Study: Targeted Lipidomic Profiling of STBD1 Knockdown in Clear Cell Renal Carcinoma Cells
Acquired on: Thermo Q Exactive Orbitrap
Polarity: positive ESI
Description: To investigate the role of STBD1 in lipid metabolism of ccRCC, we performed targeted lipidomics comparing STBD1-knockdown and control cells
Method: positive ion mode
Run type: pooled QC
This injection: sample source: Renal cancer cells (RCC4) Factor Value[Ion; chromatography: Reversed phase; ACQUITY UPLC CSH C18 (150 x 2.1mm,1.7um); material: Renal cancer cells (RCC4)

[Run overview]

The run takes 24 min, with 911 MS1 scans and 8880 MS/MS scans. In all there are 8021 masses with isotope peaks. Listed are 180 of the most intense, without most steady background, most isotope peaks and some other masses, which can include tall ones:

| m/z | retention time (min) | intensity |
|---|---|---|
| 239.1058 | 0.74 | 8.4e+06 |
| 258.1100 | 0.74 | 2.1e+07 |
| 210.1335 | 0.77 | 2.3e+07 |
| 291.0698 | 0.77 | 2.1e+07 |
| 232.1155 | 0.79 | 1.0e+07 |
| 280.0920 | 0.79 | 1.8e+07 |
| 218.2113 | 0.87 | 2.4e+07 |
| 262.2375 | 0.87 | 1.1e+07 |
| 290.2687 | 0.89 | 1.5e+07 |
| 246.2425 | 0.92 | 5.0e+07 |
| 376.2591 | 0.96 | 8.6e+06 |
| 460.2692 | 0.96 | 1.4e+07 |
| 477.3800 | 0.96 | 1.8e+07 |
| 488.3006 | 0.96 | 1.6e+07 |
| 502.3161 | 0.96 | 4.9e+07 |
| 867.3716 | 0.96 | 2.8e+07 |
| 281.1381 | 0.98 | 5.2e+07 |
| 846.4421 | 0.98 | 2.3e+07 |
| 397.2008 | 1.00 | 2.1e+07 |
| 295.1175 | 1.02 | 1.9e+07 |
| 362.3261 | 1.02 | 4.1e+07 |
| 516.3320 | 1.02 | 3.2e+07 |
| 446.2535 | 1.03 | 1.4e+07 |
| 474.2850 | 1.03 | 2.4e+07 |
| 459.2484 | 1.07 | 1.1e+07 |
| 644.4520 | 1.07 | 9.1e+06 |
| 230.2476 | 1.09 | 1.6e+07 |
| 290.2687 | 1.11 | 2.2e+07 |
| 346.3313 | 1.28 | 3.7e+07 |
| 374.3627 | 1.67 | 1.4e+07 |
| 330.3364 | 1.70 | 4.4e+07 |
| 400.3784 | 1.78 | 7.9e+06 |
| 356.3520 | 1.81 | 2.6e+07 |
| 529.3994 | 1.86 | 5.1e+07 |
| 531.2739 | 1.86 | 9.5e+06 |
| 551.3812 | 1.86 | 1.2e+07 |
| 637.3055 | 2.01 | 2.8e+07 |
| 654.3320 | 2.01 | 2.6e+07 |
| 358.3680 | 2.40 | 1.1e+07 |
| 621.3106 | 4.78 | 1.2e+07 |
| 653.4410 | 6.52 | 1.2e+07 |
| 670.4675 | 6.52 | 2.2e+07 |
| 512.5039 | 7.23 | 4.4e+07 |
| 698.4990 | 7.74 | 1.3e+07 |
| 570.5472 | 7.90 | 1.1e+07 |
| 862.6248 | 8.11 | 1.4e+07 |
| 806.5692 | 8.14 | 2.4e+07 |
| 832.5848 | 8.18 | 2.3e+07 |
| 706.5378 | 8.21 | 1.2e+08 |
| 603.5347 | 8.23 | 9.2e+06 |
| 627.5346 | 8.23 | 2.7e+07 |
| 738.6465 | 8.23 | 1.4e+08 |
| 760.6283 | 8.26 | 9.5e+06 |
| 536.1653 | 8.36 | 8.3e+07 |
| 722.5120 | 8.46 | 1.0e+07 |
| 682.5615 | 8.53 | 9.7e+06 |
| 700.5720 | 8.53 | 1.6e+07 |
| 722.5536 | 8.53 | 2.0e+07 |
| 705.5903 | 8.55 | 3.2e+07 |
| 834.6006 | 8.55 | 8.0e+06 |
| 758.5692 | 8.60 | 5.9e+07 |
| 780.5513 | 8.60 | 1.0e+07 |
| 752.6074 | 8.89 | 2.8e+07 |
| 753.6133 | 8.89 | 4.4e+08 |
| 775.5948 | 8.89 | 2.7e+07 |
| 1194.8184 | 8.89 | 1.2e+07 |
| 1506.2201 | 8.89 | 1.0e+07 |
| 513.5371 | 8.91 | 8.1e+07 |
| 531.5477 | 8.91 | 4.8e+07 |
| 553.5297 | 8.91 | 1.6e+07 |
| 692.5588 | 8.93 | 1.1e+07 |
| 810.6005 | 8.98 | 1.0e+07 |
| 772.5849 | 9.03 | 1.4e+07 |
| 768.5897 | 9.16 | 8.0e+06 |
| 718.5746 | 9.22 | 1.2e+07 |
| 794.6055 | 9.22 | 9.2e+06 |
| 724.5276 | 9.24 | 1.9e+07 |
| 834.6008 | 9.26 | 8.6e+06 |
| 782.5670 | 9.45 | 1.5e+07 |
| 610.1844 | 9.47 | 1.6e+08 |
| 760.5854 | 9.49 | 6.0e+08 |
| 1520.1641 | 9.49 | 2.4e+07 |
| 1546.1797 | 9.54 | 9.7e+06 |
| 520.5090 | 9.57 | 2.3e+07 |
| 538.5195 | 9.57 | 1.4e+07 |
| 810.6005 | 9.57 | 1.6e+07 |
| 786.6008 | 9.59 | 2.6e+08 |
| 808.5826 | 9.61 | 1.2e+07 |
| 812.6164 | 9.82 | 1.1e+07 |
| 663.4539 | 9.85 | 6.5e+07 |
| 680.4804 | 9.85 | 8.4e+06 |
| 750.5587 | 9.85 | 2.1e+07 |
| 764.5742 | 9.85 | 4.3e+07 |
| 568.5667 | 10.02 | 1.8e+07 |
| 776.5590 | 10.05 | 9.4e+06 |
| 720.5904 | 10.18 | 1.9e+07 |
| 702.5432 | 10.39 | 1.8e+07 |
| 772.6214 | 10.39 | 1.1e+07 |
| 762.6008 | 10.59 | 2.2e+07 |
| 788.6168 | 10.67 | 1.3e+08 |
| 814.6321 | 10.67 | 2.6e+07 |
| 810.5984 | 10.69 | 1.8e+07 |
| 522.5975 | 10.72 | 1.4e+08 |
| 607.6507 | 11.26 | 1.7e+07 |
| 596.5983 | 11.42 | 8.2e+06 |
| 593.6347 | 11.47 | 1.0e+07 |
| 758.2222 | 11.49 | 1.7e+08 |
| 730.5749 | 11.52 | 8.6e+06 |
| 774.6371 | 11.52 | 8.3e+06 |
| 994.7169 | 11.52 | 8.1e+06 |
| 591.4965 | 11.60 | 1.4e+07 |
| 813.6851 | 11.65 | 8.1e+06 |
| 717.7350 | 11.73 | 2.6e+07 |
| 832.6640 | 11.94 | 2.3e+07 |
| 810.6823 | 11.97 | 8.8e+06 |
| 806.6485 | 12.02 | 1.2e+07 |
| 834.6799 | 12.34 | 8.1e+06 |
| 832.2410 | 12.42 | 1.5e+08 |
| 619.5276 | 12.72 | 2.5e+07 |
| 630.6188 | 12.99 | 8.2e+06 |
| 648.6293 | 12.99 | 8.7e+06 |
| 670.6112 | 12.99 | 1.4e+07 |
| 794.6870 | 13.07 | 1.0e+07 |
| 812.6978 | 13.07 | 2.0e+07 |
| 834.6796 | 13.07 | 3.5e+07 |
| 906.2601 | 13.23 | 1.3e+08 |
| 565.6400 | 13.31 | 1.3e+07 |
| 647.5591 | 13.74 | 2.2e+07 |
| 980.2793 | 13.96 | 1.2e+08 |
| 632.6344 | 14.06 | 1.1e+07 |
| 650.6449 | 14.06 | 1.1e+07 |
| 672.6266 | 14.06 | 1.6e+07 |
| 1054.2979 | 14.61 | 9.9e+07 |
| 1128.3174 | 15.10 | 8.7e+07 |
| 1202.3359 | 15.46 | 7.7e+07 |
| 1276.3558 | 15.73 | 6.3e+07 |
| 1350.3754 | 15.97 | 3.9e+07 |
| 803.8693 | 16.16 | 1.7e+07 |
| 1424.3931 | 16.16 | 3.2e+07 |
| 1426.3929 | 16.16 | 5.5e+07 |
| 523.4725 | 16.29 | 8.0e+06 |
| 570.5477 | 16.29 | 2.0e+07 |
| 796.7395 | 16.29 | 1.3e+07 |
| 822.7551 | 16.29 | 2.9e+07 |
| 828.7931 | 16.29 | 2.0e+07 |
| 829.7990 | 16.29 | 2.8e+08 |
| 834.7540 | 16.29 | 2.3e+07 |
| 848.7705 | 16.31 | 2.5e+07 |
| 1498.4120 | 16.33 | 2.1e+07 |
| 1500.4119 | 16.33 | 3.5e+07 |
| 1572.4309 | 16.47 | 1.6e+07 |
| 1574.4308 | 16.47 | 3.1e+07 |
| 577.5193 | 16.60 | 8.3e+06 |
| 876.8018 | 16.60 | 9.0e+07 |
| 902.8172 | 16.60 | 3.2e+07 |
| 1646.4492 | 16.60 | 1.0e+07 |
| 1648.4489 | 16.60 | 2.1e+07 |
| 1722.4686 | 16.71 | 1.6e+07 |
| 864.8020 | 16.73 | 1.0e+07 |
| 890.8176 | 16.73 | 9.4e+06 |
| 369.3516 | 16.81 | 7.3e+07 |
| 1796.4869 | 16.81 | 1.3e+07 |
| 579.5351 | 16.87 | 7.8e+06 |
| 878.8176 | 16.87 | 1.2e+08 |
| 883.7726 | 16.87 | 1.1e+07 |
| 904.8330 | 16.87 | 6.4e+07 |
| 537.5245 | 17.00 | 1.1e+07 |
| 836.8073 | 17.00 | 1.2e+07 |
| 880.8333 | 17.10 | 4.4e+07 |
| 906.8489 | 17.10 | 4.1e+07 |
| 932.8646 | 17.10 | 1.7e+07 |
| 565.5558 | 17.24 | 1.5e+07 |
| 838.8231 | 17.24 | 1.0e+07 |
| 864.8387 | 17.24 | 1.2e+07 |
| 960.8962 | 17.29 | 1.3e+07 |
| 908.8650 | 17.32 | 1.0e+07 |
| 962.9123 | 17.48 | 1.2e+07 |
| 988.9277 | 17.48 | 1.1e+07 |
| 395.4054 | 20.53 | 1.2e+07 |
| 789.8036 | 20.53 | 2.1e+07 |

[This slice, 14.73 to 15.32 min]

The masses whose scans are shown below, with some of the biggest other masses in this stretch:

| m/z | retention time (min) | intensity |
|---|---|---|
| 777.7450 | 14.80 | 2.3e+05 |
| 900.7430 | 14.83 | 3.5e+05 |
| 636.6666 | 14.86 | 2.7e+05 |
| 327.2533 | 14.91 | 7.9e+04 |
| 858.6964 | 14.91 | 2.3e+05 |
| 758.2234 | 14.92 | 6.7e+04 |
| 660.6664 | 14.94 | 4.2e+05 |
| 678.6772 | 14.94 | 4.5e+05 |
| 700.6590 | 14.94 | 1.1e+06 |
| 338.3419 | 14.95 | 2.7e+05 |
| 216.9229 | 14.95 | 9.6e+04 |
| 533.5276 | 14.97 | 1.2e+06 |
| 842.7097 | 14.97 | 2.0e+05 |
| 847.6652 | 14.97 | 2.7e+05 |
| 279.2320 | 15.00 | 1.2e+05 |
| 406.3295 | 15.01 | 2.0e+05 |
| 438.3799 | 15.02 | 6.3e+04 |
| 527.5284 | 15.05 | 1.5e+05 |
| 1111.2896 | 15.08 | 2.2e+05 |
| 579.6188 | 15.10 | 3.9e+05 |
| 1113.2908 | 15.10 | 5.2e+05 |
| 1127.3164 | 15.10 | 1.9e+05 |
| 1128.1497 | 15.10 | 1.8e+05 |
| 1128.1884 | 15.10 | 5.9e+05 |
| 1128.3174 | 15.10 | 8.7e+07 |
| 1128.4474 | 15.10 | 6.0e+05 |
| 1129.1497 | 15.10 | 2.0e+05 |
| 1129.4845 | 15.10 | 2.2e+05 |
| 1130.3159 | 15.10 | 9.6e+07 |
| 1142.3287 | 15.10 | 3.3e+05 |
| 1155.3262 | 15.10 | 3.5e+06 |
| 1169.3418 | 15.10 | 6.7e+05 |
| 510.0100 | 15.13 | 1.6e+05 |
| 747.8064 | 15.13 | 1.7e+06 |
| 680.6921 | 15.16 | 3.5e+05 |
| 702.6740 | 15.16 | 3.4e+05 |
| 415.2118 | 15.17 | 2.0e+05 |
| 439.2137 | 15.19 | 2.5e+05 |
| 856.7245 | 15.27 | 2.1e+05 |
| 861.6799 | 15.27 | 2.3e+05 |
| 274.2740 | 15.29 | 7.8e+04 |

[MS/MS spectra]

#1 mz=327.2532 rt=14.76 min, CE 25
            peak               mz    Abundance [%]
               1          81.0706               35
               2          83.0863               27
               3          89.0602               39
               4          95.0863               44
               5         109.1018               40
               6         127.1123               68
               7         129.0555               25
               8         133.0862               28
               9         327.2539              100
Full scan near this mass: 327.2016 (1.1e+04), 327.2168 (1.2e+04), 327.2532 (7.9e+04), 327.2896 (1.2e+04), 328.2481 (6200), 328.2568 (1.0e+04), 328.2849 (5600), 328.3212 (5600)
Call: Composition C19H35O4+; not identified further.
Peak formulas, by exact mass: 81.0706 C6H9+; 83.0863 C6H11+; 95.0863 C7H11+; 109.1018 C8H13+; 127.1123 C8H15O+; 129.0555 C6H9O3+; 327.2539 C19H35O4+ (precursor)

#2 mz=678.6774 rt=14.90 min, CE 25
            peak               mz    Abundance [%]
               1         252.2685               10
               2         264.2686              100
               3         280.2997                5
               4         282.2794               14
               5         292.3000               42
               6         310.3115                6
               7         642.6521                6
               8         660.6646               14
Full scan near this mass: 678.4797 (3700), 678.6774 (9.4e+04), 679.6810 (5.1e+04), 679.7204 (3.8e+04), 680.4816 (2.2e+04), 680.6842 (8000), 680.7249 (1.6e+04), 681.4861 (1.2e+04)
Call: Lipid: Cer 44:1;O2 (C44H87NO3, [M+H]+).
Peak formulas, by exact mass: 310.3115 C20H40NO+

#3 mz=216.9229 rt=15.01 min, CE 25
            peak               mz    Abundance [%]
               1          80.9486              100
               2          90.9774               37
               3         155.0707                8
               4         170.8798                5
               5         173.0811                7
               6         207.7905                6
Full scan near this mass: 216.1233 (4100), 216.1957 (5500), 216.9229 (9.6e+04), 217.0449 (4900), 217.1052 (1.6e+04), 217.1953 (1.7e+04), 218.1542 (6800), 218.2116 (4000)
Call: Probably not a sample metabolite as such: salt cluster ion, C2O2ClF3Na3+.

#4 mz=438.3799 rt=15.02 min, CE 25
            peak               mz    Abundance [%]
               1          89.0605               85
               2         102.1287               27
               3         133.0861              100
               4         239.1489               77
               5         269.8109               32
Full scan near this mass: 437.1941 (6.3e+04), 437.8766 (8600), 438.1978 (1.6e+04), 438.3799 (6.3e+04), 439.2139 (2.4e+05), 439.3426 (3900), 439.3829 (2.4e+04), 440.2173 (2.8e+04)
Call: Best ion formula, uncertain: C23H52NO6+. Class: Organooxygen compounds. This scan alone may not settle the call.

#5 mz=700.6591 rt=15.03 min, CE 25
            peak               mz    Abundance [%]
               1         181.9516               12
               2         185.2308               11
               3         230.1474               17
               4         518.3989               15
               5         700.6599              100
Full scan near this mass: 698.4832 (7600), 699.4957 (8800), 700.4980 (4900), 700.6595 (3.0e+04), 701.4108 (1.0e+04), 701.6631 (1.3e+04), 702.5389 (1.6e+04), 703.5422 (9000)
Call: Appears at about the same time as scan 2, and the two masses fit one molecule, C44H87NO3, as [M+H]+ there and [M+Na]+ here. The ion is then C44H87NNaO3+.

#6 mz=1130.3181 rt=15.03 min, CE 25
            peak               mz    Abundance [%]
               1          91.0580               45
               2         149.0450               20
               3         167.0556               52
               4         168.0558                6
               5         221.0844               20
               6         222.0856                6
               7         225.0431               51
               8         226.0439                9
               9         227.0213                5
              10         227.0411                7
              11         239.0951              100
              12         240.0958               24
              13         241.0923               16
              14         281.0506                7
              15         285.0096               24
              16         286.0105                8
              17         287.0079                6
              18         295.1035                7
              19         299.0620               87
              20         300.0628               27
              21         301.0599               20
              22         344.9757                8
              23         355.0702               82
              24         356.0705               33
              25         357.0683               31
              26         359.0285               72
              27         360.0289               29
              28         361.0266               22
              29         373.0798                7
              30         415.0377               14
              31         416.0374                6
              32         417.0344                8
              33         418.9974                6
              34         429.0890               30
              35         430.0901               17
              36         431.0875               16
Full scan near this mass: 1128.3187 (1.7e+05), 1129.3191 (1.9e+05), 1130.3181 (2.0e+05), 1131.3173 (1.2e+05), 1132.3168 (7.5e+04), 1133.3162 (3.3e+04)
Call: Likely siloxane background ion.

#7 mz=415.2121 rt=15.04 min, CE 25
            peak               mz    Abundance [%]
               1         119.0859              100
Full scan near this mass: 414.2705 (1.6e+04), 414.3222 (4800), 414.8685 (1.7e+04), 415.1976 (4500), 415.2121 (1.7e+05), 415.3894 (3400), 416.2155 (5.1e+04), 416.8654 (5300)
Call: Best ion formula, uncertain: C24H31O6+.
Peak formulas, by exact mass: 119.0859 C9H11+

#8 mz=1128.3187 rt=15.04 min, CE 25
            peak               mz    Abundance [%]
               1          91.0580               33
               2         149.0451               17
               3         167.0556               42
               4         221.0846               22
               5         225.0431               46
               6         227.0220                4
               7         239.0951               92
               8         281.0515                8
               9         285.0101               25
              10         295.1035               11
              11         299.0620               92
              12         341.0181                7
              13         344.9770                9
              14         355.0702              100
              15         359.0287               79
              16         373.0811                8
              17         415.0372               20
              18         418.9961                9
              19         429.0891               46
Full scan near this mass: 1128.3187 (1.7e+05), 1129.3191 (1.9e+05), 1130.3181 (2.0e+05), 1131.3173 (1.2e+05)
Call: Likely siloxane background ion.

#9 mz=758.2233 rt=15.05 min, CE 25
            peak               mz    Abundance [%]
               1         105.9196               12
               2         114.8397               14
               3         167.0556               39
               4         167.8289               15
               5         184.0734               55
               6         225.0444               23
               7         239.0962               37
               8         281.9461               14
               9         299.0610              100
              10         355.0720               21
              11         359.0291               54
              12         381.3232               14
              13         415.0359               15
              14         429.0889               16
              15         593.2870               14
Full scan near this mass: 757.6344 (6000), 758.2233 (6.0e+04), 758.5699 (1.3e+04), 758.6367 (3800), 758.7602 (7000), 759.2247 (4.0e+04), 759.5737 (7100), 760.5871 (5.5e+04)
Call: Likely siloxane background ion.

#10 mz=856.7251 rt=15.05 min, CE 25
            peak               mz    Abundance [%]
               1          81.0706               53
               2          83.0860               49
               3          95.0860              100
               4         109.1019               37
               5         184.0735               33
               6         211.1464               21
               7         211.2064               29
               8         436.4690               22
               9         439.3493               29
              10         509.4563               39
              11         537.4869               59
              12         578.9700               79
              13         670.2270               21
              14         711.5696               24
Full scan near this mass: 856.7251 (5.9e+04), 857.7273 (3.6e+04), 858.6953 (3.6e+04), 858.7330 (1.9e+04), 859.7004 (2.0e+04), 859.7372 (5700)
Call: Small ions: 109.1019 C8H13+, 95.0860 C7H11+, 83.0860 C6H11+, 81.0706 C6H9+. No confident formula. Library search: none.

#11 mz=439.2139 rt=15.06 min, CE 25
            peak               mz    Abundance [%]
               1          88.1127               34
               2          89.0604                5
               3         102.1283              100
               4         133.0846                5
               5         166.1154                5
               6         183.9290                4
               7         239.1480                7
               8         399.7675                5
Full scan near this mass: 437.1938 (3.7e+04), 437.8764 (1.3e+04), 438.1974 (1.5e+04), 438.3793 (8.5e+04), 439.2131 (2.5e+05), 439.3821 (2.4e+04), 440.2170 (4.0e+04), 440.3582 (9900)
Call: Small ions: 102.1283 C6H16N+, 88.1127 C5H14N+. No confident formula. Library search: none.

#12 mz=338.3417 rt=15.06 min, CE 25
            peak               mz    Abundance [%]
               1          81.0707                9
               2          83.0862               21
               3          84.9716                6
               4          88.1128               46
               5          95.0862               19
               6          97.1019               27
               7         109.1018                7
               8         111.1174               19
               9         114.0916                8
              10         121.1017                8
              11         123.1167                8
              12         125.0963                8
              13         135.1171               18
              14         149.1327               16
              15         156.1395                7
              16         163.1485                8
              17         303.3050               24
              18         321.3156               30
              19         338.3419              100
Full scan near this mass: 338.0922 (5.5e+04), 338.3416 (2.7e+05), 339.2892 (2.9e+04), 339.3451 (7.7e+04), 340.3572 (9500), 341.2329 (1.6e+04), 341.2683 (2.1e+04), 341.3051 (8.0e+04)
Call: Ion C22H44NO+, likely [M+H]+ of C22H43NO; structure open. Class: Fatty Acyls.
Peak formulas, by exact mass: 81.0707 C6H9+; 83.0862 C6H11+; 88.1128 C5H14N+; 95.0862 C7H11+; 97.1019 C7H13+; 109.1018 C8H13+; 111.1174 C8H15+; 114.0916 C6H12NO+; 121.1017 C9H13+; 123.1167 C9H15+; 125.0963 C8H13O+; 135.1171 C10H15+; 149.1327 C11H17+; 156.1395 C9H18NO+; 163.1485 C12H19+; 338.3419 C22H44NO+ (precursor)

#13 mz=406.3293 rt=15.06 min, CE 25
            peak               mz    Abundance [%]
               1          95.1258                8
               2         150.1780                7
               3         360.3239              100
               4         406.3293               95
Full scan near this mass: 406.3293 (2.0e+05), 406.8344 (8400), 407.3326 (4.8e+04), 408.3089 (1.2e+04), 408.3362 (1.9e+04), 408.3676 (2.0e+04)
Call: Best ion formula, uncertain: C23H45NNaO3+.

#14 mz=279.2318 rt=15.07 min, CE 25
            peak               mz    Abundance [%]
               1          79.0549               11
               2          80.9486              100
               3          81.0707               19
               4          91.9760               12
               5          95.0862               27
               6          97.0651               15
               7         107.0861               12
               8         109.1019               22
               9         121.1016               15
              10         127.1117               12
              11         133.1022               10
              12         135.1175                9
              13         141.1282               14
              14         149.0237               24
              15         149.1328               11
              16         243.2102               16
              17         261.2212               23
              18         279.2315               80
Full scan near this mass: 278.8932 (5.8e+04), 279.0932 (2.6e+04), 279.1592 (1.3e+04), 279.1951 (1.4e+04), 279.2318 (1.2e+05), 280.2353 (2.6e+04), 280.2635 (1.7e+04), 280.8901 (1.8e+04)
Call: Precursor loses H2O to 261.2212. Small ions: 149.1328 C11H17+, 141.1282 C9H17O+, 135.1175 C10H15+, 133.1022 C10H13+, 121.1016 C9H13+, 109.1019 C8H13+, 107.0861 C8H11+, 97.0651 C6H9O+, 95.0862 C7H11+, 81.0707 C6H9+, 79.0549 C6H7+. No confident formula. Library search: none.

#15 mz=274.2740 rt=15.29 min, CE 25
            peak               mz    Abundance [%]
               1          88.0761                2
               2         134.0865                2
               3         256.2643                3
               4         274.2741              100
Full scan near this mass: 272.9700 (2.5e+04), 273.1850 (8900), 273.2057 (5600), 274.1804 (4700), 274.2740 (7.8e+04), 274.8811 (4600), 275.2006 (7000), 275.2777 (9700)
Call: Composition C16H36NO2+; not identified further.
Peak formulas, by exact mass: 88.0761 C4H10NO+; 256.2643 C16H34NO+ loss of H2O; 274.2741 C16H36NO2+ (precursor)

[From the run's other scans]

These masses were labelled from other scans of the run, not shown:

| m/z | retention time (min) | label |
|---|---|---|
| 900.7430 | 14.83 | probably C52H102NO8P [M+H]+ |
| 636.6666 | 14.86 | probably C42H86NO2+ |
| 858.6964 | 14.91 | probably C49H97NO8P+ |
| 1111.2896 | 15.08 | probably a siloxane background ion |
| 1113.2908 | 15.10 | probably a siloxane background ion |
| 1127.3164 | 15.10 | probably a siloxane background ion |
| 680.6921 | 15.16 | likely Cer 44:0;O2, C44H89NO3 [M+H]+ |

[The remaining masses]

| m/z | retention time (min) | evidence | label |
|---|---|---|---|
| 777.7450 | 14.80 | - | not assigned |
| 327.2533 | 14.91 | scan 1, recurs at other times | C19H35O4+ (perhaps background, or a peak's tail) |
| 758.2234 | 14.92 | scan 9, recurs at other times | probably a siloxane background ion (perhaps background, or a peak's tail) |
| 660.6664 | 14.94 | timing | probably [M+H-H2O]+ of the molecule that gives 678.6772 (Cer 44:1;O2) |
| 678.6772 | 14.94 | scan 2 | Cer 44:1;O2, C44H87NO3 [M+H]+ |
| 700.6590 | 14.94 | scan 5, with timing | probably [M+Na]+ of the molecule that gives 678.6772 (Cer 44:1;O2) |
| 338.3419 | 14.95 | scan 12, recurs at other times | probably C22H43NO [M+H]+ (perhaps background, or a peak's tail) |
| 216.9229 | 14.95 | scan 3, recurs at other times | probably a salt cluster ion (perhaps background, or a peak's tail) |
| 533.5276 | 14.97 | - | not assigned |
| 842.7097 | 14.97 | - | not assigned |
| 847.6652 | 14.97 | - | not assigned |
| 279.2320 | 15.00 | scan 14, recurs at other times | not assigned (perhaps background, or a peak's tail) |
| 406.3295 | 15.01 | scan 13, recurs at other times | tentatively C23H45NNaO3+ (perhaps background, or a peak's tail) |
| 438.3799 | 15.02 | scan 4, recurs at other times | tentatively C23H52NO6+ (perhaps background, or a peak's tail) |
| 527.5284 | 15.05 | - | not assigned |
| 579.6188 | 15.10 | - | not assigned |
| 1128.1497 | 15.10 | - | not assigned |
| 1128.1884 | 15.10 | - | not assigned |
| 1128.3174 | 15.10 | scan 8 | probably a siloxane background ion |
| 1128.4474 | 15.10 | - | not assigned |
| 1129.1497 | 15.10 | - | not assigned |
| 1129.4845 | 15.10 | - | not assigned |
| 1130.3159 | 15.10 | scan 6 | probably a siloxane background ion |
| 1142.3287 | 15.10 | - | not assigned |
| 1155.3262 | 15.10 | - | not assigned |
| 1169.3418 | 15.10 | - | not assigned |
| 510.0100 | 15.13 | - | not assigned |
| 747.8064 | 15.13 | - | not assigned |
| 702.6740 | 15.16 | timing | probably [M+Na]+ of the molecule that gives 680.6921 (likely Cer 44:0;O2) |
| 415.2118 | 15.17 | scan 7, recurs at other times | tentatively C24H31O6+ (perhaps background, or a peak's tail) |
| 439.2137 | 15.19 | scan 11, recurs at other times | not assigned (perhaps background, or a peak's tail) |
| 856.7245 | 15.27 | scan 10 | not assigned |
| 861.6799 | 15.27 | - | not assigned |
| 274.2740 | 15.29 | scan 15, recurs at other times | C16H36NO2+ (perhaps background, or a peak's tail) |

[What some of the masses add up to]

- At 14.94 min, 3 masses probably come from one molecule, Cer 44:1;O2 (C44H87NO3): 678.6772 [M+H]+, 700.6590 [M+Na]+ and 660.6664 [M+H-H2O]+.
- At 15.16 min, 2 masses probably come from one molecule, likely Cer 44:0;O2 (C44H89NO3): 680.6921 [M+H]+ and 702.6740 [M+Na]+.